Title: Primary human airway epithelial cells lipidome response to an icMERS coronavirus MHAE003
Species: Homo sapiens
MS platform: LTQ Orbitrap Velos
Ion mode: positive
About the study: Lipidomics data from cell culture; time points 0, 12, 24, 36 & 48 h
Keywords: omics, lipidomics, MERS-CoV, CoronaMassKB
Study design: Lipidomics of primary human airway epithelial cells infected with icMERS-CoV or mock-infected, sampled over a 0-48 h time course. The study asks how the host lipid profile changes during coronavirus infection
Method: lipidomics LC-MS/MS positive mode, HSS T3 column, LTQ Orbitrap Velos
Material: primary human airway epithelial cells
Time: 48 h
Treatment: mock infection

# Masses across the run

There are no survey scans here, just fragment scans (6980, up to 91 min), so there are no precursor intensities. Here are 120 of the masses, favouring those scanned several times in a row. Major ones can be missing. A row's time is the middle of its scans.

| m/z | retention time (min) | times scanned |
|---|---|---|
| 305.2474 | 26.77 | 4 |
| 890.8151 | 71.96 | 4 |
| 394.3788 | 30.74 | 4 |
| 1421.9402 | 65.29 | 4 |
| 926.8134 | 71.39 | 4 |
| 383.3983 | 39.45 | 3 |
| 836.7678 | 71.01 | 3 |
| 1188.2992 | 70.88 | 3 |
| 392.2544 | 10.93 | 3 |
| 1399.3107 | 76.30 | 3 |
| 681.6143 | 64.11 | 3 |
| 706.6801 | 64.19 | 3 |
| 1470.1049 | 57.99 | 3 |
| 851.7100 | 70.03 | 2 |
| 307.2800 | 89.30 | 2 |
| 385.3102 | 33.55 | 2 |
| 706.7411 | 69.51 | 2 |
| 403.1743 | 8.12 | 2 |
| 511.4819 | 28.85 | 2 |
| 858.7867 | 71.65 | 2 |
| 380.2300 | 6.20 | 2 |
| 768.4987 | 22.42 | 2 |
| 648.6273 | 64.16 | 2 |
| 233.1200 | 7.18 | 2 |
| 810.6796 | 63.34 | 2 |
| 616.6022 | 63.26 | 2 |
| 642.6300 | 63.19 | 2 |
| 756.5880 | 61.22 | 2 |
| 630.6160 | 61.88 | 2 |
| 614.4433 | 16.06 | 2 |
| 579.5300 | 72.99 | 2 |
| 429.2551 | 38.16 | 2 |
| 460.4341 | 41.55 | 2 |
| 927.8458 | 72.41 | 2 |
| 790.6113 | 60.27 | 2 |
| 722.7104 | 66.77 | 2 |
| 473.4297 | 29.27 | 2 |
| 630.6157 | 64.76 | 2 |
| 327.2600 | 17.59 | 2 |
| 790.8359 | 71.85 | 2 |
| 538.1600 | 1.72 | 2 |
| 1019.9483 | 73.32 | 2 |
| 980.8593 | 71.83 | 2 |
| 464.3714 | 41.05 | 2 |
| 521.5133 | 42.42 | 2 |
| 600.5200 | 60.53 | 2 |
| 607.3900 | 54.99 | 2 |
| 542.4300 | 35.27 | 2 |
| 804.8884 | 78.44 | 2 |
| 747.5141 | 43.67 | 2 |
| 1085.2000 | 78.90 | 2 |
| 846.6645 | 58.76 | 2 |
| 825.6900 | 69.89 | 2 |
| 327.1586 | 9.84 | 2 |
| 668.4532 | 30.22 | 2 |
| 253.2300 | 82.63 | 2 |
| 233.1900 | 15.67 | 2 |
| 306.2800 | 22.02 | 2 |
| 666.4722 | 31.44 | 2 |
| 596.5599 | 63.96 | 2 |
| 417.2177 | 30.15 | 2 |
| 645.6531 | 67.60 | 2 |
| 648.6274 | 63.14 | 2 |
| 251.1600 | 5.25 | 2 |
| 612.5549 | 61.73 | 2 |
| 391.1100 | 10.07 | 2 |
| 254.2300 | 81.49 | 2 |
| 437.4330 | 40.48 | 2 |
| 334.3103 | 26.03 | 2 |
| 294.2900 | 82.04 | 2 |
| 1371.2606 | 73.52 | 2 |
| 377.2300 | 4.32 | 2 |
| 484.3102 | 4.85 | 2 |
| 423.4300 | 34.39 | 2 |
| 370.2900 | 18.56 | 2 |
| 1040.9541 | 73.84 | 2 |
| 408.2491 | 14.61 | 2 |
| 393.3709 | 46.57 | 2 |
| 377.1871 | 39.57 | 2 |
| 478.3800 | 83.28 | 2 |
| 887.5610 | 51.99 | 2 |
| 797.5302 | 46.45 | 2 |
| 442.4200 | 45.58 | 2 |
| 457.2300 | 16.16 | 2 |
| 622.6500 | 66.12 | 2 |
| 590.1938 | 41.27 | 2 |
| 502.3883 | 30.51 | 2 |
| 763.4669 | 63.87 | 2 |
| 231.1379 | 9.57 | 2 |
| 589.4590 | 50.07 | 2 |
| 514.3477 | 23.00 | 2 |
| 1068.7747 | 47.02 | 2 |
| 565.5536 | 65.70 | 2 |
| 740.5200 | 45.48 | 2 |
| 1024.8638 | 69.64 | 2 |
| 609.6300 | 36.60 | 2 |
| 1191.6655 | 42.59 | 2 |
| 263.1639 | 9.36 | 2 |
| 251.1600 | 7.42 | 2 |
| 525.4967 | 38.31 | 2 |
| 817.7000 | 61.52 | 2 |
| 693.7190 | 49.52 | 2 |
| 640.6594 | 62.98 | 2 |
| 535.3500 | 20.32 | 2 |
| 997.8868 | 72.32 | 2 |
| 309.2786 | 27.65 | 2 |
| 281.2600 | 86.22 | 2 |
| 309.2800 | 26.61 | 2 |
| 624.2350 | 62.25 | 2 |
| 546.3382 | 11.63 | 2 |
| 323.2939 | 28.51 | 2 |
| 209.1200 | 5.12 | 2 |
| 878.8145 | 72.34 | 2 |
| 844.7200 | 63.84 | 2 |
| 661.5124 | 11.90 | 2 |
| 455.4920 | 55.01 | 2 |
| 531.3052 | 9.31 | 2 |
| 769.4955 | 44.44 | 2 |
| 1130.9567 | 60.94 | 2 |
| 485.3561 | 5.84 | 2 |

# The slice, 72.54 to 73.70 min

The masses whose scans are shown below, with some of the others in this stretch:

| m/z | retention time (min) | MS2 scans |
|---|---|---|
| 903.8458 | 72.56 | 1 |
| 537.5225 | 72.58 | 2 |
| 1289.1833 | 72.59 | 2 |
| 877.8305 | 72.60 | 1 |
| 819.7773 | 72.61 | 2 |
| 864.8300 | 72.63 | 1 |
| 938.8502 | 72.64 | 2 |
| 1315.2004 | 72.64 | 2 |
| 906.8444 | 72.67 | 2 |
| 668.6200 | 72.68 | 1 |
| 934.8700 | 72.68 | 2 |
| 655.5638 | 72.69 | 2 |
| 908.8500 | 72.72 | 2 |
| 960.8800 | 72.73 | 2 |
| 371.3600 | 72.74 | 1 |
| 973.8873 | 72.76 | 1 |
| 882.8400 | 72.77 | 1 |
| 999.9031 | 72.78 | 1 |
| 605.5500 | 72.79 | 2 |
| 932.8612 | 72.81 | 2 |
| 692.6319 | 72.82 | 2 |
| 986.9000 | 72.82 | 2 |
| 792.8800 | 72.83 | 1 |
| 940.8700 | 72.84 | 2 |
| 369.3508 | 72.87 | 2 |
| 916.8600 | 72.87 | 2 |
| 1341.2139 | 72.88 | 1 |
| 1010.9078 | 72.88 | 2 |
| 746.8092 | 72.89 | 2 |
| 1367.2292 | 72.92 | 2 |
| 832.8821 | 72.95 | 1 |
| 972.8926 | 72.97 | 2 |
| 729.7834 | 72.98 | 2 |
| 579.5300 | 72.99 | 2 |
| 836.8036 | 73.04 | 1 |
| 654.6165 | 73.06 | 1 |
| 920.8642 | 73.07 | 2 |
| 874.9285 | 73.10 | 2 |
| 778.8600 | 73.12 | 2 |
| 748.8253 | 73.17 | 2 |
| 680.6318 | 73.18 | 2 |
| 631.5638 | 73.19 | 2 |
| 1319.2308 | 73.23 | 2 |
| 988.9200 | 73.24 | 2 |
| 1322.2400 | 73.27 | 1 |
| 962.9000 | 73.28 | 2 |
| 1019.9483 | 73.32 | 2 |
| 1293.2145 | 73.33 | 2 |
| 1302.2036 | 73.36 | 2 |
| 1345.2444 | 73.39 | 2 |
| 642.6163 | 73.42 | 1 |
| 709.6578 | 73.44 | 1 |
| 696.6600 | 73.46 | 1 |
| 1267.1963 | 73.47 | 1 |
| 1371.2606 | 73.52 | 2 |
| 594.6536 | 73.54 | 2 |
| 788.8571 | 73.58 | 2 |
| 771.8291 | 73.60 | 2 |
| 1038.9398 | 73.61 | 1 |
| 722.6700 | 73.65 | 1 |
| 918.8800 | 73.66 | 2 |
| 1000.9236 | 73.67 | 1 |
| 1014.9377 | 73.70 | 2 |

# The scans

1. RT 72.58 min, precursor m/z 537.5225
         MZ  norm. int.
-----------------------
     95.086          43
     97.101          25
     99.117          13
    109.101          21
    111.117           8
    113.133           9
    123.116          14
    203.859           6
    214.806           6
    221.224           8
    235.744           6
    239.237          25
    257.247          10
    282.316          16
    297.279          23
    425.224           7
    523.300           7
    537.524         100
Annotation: Best ion formula, uncertain: C35H69O3+. Confidence 0.70.
Peak formulas, by exact mass:
  95.086 C7H11+
  97.101 C7H13+
  99.117 C7H15+
  109.101 C8H13+
  111.117 C8H15+
  113.133 C8H17+
  123.116 C9H15+
  239.237 C16H31O+
  257.247 C16H33O2+
  297.279 C19H37O2+
  537.524 C35H69O3+ precursor

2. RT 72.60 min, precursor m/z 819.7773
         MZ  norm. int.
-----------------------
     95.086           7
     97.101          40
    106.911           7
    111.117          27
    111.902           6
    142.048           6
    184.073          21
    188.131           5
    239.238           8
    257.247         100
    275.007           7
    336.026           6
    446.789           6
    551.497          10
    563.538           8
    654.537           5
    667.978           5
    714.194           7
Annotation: Ion C53H103O5+, likely [M+H]+ of C53H102O5; structure open. Confidence 0.91.
Peak formulas, by exact mass:
  95.086 C7H11+
  97.101 C7H13+
  111.117 C8H15+
  239.238 C16H31O+
  257.247 C16H33O2+
  563.538 C37H71O3+

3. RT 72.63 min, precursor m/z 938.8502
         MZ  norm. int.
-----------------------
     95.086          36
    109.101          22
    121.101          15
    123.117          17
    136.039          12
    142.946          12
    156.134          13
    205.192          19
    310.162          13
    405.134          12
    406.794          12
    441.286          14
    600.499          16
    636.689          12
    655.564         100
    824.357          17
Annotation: Ion C61H112NO5+, likely [M+NH4]+ of C61H108O5; structure open. Confidence 0.77.
Peak formulas, by exact mass:
  95.086 C7H11+
  109.101 C8H13+
  121.101 C9H13+
  123.117 C9H15+
  310.162 C16H24NO5+
  600.499 C38H66NO4+
  655.564 C43H75O4+

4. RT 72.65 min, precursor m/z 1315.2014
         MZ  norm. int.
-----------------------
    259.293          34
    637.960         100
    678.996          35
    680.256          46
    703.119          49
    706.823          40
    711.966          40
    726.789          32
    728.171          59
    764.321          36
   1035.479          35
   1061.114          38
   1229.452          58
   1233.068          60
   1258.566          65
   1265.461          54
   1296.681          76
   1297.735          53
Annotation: Best ion formula, uncertain: C90H156NO4+. Another ion of the same compound would help confirm this. Much of the strong signal is not assigned to this ion.

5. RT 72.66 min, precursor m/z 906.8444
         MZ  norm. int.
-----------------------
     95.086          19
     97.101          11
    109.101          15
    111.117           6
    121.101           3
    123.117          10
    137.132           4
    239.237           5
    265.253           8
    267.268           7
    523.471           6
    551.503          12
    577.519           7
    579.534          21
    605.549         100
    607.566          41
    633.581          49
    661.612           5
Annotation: triacylglycerol; TG 54:1; C57H108O6; [M+NH4]+.
Peak formulas, by exact mass:
  95.086 C7H11+
  97.101 C7H13+
  109.101 C8H13+
  111.117 C8H15+
  123.117 C9H15+
  137.132 C10H17+
  239.237 C16H31O+
  265.253 C18H33O+
  267.268 C18H35O+
  523.471 C33H63O4+
  551.503 C35H67O4+
  577.519 C37H69O4+
  579.534 C37H71O4+
  605.549 C39H73O4+
  607.566 C39H75O4+
  633.581 C41H77O4+
  661.612 C43H81O4+

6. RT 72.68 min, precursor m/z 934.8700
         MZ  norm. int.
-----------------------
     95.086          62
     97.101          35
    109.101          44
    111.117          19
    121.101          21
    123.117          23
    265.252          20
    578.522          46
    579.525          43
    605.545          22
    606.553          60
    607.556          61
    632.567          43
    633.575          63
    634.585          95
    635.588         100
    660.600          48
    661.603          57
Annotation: Best ion formula, uncertain: C59H114NO6+. What was isolated is the M+2 isotope of that ion. Confidence 0.85.

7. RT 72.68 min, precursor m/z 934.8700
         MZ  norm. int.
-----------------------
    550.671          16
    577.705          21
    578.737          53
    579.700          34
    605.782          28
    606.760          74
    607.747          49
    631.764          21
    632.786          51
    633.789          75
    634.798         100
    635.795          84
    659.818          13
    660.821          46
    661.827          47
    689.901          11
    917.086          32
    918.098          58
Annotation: Best ion formula, uncertain: C59H114NO6+. What was isolated is the M+2 isotope of that ion.

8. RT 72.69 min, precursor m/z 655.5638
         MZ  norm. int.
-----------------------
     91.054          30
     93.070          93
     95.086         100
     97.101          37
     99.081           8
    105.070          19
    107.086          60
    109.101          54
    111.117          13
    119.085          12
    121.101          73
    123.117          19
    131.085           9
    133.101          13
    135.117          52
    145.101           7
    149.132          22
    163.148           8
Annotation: Ion C43H75O4+, likely [M+H-H2O]+ of C43H76O5; structure open. Confidence 0.75.
Peak formulas, by exact mass:
  91.054 C7H7+
  93.070 C7H9+
  95.086 C7H11+
  97.101 C7H13+
  99.081 C6H11O+
  105.070 C8H9+
  107.086 C8H11+
  109.101 C8H13+
  111.117 C8H15+
  119.085 C9H11+
  121.101 C9H13+
  123.117 C9H15+
  131.085 C10H11+
  133.101 C10H13+
  135.117 C10H15+
  145.101 C11H13+
  149.132 C11H17+
  163.148 C12H19+

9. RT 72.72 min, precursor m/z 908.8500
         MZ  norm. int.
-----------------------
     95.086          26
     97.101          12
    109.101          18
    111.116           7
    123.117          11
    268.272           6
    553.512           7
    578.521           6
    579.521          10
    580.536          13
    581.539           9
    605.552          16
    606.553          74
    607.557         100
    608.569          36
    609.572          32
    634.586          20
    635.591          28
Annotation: Best ion formula, uncertain: C57H112NO6+. What was isolated is the M+2 isotope of that ion. Confidence 0.63.

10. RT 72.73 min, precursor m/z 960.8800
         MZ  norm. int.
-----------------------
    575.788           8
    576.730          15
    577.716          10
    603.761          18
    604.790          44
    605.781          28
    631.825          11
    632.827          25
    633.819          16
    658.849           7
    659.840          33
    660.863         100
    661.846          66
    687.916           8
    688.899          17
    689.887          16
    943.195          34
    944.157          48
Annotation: Best ion formula, uncertain: C61H116NO6+. What was isolated is the M+2 isotope of that ion.

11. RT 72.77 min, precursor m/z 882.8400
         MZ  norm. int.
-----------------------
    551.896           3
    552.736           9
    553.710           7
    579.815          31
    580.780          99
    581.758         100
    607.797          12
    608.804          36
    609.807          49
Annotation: Best ion formula, uncertain: C55H110NO6+. What was isolated is the M+2 isotope of that ion.

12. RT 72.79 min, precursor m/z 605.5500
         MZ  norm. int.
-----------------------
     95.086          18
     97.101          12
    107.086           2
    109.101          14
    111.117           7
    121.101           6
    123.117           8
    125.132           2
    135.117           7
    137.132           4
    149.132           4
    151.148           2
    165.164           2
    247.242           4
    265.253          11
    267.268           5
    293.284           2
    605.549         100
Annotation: Ion formula C39H73O4+; adduct and structure open. Confidence 0.96. Class: Glycerolipids.
Peak formulas, by exact mass:
  95.086 C7H11+
  97.101 C7H13+
  107.086 C8H11+
  109.101 C8H13+
  111.117 C8H15+
  121.101 C9H13+
  123.117 C9H15+
  125.132 C9H17+
  135.117 C10H15+
  137.132 C10H17+
  149.132 C11H17+
  151.148 C11H19+
  165.164 C12H21+
  247.242 C18H31+
  265.253 C18H33O+
  267.268 C18H35O+
  293.284 C20H37O+
  605.549 C39H73O4+ precursor

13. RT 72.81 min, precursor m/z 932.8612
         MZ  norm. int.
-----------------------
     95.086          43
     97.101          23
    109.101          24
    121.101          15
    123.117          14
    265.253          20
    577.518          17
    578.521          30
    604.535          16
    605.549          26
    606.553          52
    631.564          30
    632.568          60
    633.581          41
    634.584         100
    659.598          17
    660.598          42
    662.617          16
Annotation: [M+NH4]+ of TG 56:2, C59H110O6 (rule-based lipid annotation).
Peak formulas, by exact mass:
  95.086 C7H11+
  97.101 C7H13+
  109.101 C8H13+
  121.101 C9H13+
  123.117 C9H15+
  265.253 C18H33O+
  577.518 C37H69O4+
  605.549 C39H73O4+
  631.564 C41H75O4+
  633.581 C41H77O4+
  659.598 C43H79O4+

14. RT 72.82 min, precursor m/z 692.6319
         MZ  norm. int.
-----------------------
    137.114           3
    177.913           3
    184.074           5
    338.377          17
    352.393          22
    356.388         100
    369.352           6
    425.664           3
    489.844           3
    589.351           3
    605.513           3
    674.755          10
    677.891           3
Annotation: Best ion formula, uncertain: C47H82NO2+. This scan alone may not settle the call. Confidence 0.82.
Peak formulas, by exact mass:
  338.377 C23H48N+
  352.393 C24H50N+
  356.388 C23H50NO+
  369.352 C27H45+

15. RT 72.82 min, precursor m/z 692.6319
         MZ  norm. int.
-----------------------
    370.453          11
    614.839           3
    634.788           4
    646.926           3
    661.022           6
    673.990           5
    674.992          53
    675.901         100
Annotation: Best ion formula, uncertain: C47H82NO2+. This scan alone may not settle the call.

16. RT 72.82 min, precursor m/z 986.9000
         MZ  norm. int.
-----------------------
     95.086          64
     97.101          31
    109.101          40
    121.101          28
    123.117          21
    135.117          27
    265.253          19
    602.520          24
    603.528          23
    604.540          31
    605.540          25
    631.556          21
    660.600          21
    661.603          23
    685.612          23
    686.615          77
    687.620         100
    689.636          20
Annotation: Best ion formula, uncertain: C63H118NO6+. What was isolated is the M+2 isotope of that ion. Confidence 0.63.

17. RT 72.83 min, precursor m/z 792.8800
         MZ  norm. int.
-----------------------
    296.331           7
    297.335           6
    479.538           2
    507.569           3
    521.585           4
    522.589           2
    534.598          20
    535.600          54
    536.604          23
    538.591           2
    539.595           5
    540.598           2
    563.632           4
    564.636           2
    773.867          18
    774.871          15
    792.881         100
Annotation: Best ion formula, uncertain: C54H112NO+. What was isolated is the M+2 isotope of that ion.

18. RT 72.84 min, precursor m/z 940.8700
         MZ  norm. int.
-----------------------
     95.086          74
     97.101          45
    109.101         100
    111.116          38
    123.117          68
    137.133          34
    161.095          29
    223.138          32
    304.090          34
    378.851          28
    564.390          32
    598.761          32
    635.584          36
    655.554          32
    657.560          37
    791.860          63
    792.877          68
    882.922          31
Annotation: Best ion formula, uncertain: C61H114NO5+.

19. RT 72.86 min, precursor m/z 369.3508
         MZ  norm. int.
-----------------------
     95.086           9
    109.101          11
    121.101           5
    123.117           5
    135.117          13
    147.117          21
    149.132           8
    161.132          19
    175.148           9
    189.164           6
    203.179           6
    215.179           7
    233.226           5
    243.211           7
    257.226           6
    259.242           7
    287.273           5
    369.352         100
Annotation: Ion formula C27H45+; adduct and structure open. Confidence 1.00.
Peak formulas, by exact mass:
  95.086 C7H11+
  109.101 C8H13+
  121.101 C9H13+
  123.117 C9H15+
  135.117 C10H15+
  147.117 C11H15+
  149.132 C11H17+
  161.132 C12H17+
  175.148 C13H19+ (C14H26 lost)
  189.164 C14H21+ (C13H24 lost)
  203.179 C15H23+ (C12H22 lost)
  215.179 C16H23+ (C11H22 lost)
  233.226 C17H29+ (C10H16 lost)
  243.211 C18H27+ (C9H18 lost)
  257.226 C19H29+ (C8H16 lost)
  259.242 C19H31+ (C8H14 lost)
  287.273 C21H35+ (C6H10 lost)
  369.352 C27H45+ precursor

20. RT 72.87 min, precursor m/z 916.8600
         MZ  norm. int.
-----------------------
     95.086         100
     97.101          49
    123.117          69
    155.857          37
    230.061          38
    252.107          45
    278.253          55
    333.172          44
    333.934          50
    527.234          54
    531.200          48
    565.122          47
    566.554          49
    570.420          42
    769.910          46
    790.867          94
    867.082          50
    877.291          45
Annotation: Best ion formula, uncertain: C59H112NO5+. What was isolated is the M+2 isotope of that ion.

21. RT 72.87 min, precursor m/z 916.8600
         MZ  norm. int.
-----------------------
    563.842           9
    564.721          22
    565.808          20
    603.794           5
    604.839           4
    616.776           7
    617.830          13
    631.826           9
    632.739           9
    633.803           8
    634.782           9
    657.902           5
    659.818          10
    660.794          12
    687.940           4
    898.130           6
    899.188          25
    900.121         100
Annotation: Best ion formula, uncertain: C59H112NO5+. What was isolated is the M+2 isotope of that ion.

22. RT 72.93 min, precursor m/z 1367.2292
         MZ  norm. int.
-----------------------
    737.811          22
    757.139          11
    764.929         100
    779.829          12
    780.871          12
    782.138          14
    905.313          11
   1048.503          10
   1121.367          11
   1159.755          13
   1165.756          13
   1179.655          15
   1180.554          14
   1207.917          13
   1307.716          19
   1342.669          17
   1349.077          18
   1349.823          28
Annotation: Best ion formula, uncertain: C94H160NO4+. Another ion of the same compound would help confirm this. Much of the strong signal is not assigned to this ion.

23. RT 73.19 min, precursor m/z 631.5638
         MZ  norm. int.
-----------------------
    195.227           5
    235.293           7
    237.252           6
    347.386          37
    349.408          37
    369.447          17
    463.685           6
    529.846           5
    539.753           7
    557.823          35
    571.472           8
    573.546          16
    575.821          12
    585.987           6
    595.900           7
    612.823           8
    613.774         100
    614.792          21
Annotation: Ion formula C41H75O4+; adduct and structure open. This scan alone may not settle the call.

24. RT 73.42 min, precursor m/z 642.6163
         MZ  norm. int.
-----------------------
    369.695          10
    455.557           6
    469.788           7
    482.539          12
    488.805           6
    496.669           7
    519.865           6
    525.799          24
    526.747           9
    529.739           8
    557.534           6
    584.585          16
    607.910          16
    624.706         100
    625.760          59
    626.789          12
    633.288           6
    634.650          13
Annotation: Best ion formula, uncertain: C43H80NO2+. This scan alone may not settle the call.

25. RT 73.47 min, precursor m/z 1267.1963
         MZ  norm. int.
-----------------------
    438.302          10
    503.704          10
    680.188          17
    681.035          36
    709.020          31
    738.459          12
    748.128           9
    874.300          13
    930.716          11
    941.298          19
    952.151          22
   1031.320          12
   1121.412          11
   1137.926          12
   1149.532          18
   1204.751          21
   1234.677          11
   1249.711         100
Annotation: Best ion formula, uncertain: C86H156NO4+. Another ion of the same compound would help confirm this. Much of the strong signal is not assigned to this ion.

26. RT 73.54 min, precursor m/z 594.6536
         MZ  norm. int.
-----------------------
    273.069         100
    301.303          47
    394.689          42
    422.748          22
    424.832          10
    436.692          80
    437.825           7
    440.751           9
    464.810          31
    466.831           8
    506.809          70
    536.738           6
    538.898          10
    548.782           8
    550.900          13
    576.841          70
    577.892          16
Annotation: Best ion formula, uncertain: C40H84NO+.

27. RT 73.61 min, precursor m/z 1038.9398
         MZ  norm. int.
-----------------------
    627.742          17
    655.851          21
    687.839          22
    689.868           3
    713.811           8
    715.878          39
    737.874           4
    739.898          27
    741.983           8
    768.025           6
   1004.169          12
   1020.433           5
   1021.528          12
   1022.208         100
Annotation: Best ion formula, uncertain: C67H124NO6+.

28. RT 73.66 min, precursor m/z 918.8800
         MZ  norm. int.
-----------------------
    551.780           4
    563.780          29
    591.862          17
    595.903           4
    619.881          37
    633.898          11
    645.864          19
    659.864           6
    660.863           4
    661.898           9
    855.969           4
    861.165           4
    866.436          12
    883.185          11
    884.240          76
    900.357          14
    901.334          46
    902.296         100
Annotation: Best ion formula, uncertain: C59H116NO5+. This scan alone may not settle the call.

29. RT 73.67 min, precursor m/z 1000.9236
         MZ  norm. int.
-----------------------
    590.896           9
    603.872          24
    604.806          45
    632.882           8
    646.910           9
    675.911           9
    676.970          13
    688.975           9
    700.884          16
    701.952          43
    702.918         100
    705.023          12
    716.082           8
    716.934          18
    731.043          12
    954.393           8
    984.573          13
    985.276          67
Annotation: Best ion formula, uncertain: C64H122NO6+.

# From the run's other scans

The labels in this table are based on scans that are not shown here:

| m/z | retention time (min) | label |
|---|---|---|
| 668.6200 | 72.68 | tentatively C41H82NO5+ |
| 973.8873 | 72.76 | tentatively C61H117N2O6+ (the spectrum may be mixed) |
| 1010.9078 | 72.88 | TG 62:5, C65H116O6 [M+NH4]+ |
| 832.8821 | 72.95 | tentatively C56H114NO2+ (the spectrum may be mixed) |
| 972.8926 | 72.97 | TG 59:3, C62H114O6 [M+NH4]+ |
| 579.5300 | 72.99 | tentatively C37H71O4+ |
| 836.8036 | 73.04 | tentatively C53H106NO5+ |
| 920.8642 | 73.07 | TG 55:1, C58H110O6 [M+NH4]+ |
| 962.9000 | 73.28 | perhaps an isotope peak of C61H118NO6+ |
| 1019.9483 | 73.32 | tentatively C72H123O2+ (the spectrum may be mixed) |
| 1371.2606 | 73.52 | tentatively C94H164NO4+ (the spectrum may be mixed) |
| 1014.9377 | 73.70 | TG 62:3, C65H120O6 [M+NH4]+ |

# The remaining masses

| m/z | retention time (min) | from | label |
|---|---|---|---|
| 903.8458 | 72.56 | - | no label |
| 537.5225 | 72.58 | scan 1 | tentatively C35H69O3+ |
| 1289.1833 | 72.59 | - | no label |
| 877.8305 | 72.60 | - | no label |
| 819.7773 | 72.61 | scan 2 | probably C53H102O5 [M+H]+ |
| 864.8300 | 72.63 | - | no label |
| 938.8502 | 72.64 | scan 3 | probably C61H108O5 [M+NH4]+ |
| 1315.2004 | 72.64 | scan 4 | tentatively C90H156NO4+ (the spectrum may be mixed) |
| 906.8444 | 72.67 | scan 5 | TG 54:1, C57H108O6 [M+NH4]+ |
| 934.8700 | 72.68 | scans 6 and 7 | perhaps an isotope peak of C59H114NO6+ |
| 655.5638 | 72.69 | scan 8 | probably C43H76O5 [M+H-H2O]+ |
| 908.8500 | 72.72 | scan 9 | perhaps an isotope peak of C57H112NO6+ |
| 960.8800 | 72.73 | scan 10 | perhaps an isotope peak of C61H116NO6+ |
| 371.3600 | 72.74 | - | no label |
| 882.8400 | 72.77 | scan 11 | perhaps an isotope peak of C55H110NO6+ |
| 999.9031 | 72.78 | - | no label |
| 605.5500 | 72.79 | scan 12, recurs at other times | C39H73O4+ (perhaps background, or a peak's tail) |
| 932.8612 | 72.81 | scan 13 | TG 56:2, C59H110O6 [M+NH4]+ |
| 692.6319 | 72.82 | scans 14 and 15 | tentatively C47H82NO2+ |
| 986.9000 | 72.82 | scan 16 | perhaps an isotope peak of C63H118NO6+ |
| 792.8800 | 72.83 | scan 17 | perhaps an isotope peak of C54H112NO+ |
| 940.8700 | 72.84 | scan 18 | tentatively C61H114NO5+ |
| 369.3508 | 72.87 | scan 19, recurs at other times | C27H45+ (perhaps background, or a peak's tail) |
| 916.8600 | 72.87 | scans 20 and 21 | perhaps an isotope peak of C59H112NO5+ |
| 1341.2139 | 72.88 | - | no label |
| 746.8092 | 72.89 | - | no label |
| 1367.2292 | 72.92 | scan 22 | tentatively C94H160NO4+ (the spectrum may be mixed) |
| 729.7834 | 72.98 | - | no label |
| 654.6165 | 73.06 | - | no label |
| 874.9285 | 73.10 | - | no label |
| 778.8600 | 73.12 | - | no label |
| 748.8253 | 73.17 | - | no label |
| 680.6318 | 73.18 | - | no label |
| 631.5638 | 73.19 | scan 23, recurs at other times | probably C41H75O4+ (perhaps background, or a peak's tail) |
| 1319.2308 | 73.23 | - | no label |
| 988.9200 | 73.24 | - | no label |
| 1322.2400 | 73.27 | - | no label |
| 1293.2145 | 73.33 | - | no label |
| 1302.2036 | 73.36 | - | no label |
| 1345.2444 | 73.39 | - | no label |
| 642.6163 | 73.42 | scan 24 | tentatively C43H80NO2+ |
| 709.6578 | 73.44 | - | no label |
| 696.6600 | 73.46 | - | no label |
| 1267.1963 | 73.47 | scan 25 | tentatively C86H156NO4+ (the spectrum may be mixed) |
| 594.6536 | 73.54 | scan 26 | tentatively C40H84NO+ |
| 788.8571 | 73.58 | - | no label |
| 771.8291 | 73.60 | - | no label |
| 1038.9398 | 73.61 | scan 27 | tentatively C67H124NO6+ |
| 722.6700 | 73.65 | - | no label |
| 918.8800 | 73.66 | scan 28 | tentatively C59H116NO5+ |
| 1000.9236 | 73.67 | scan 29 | tentatively C64H122NO6+ |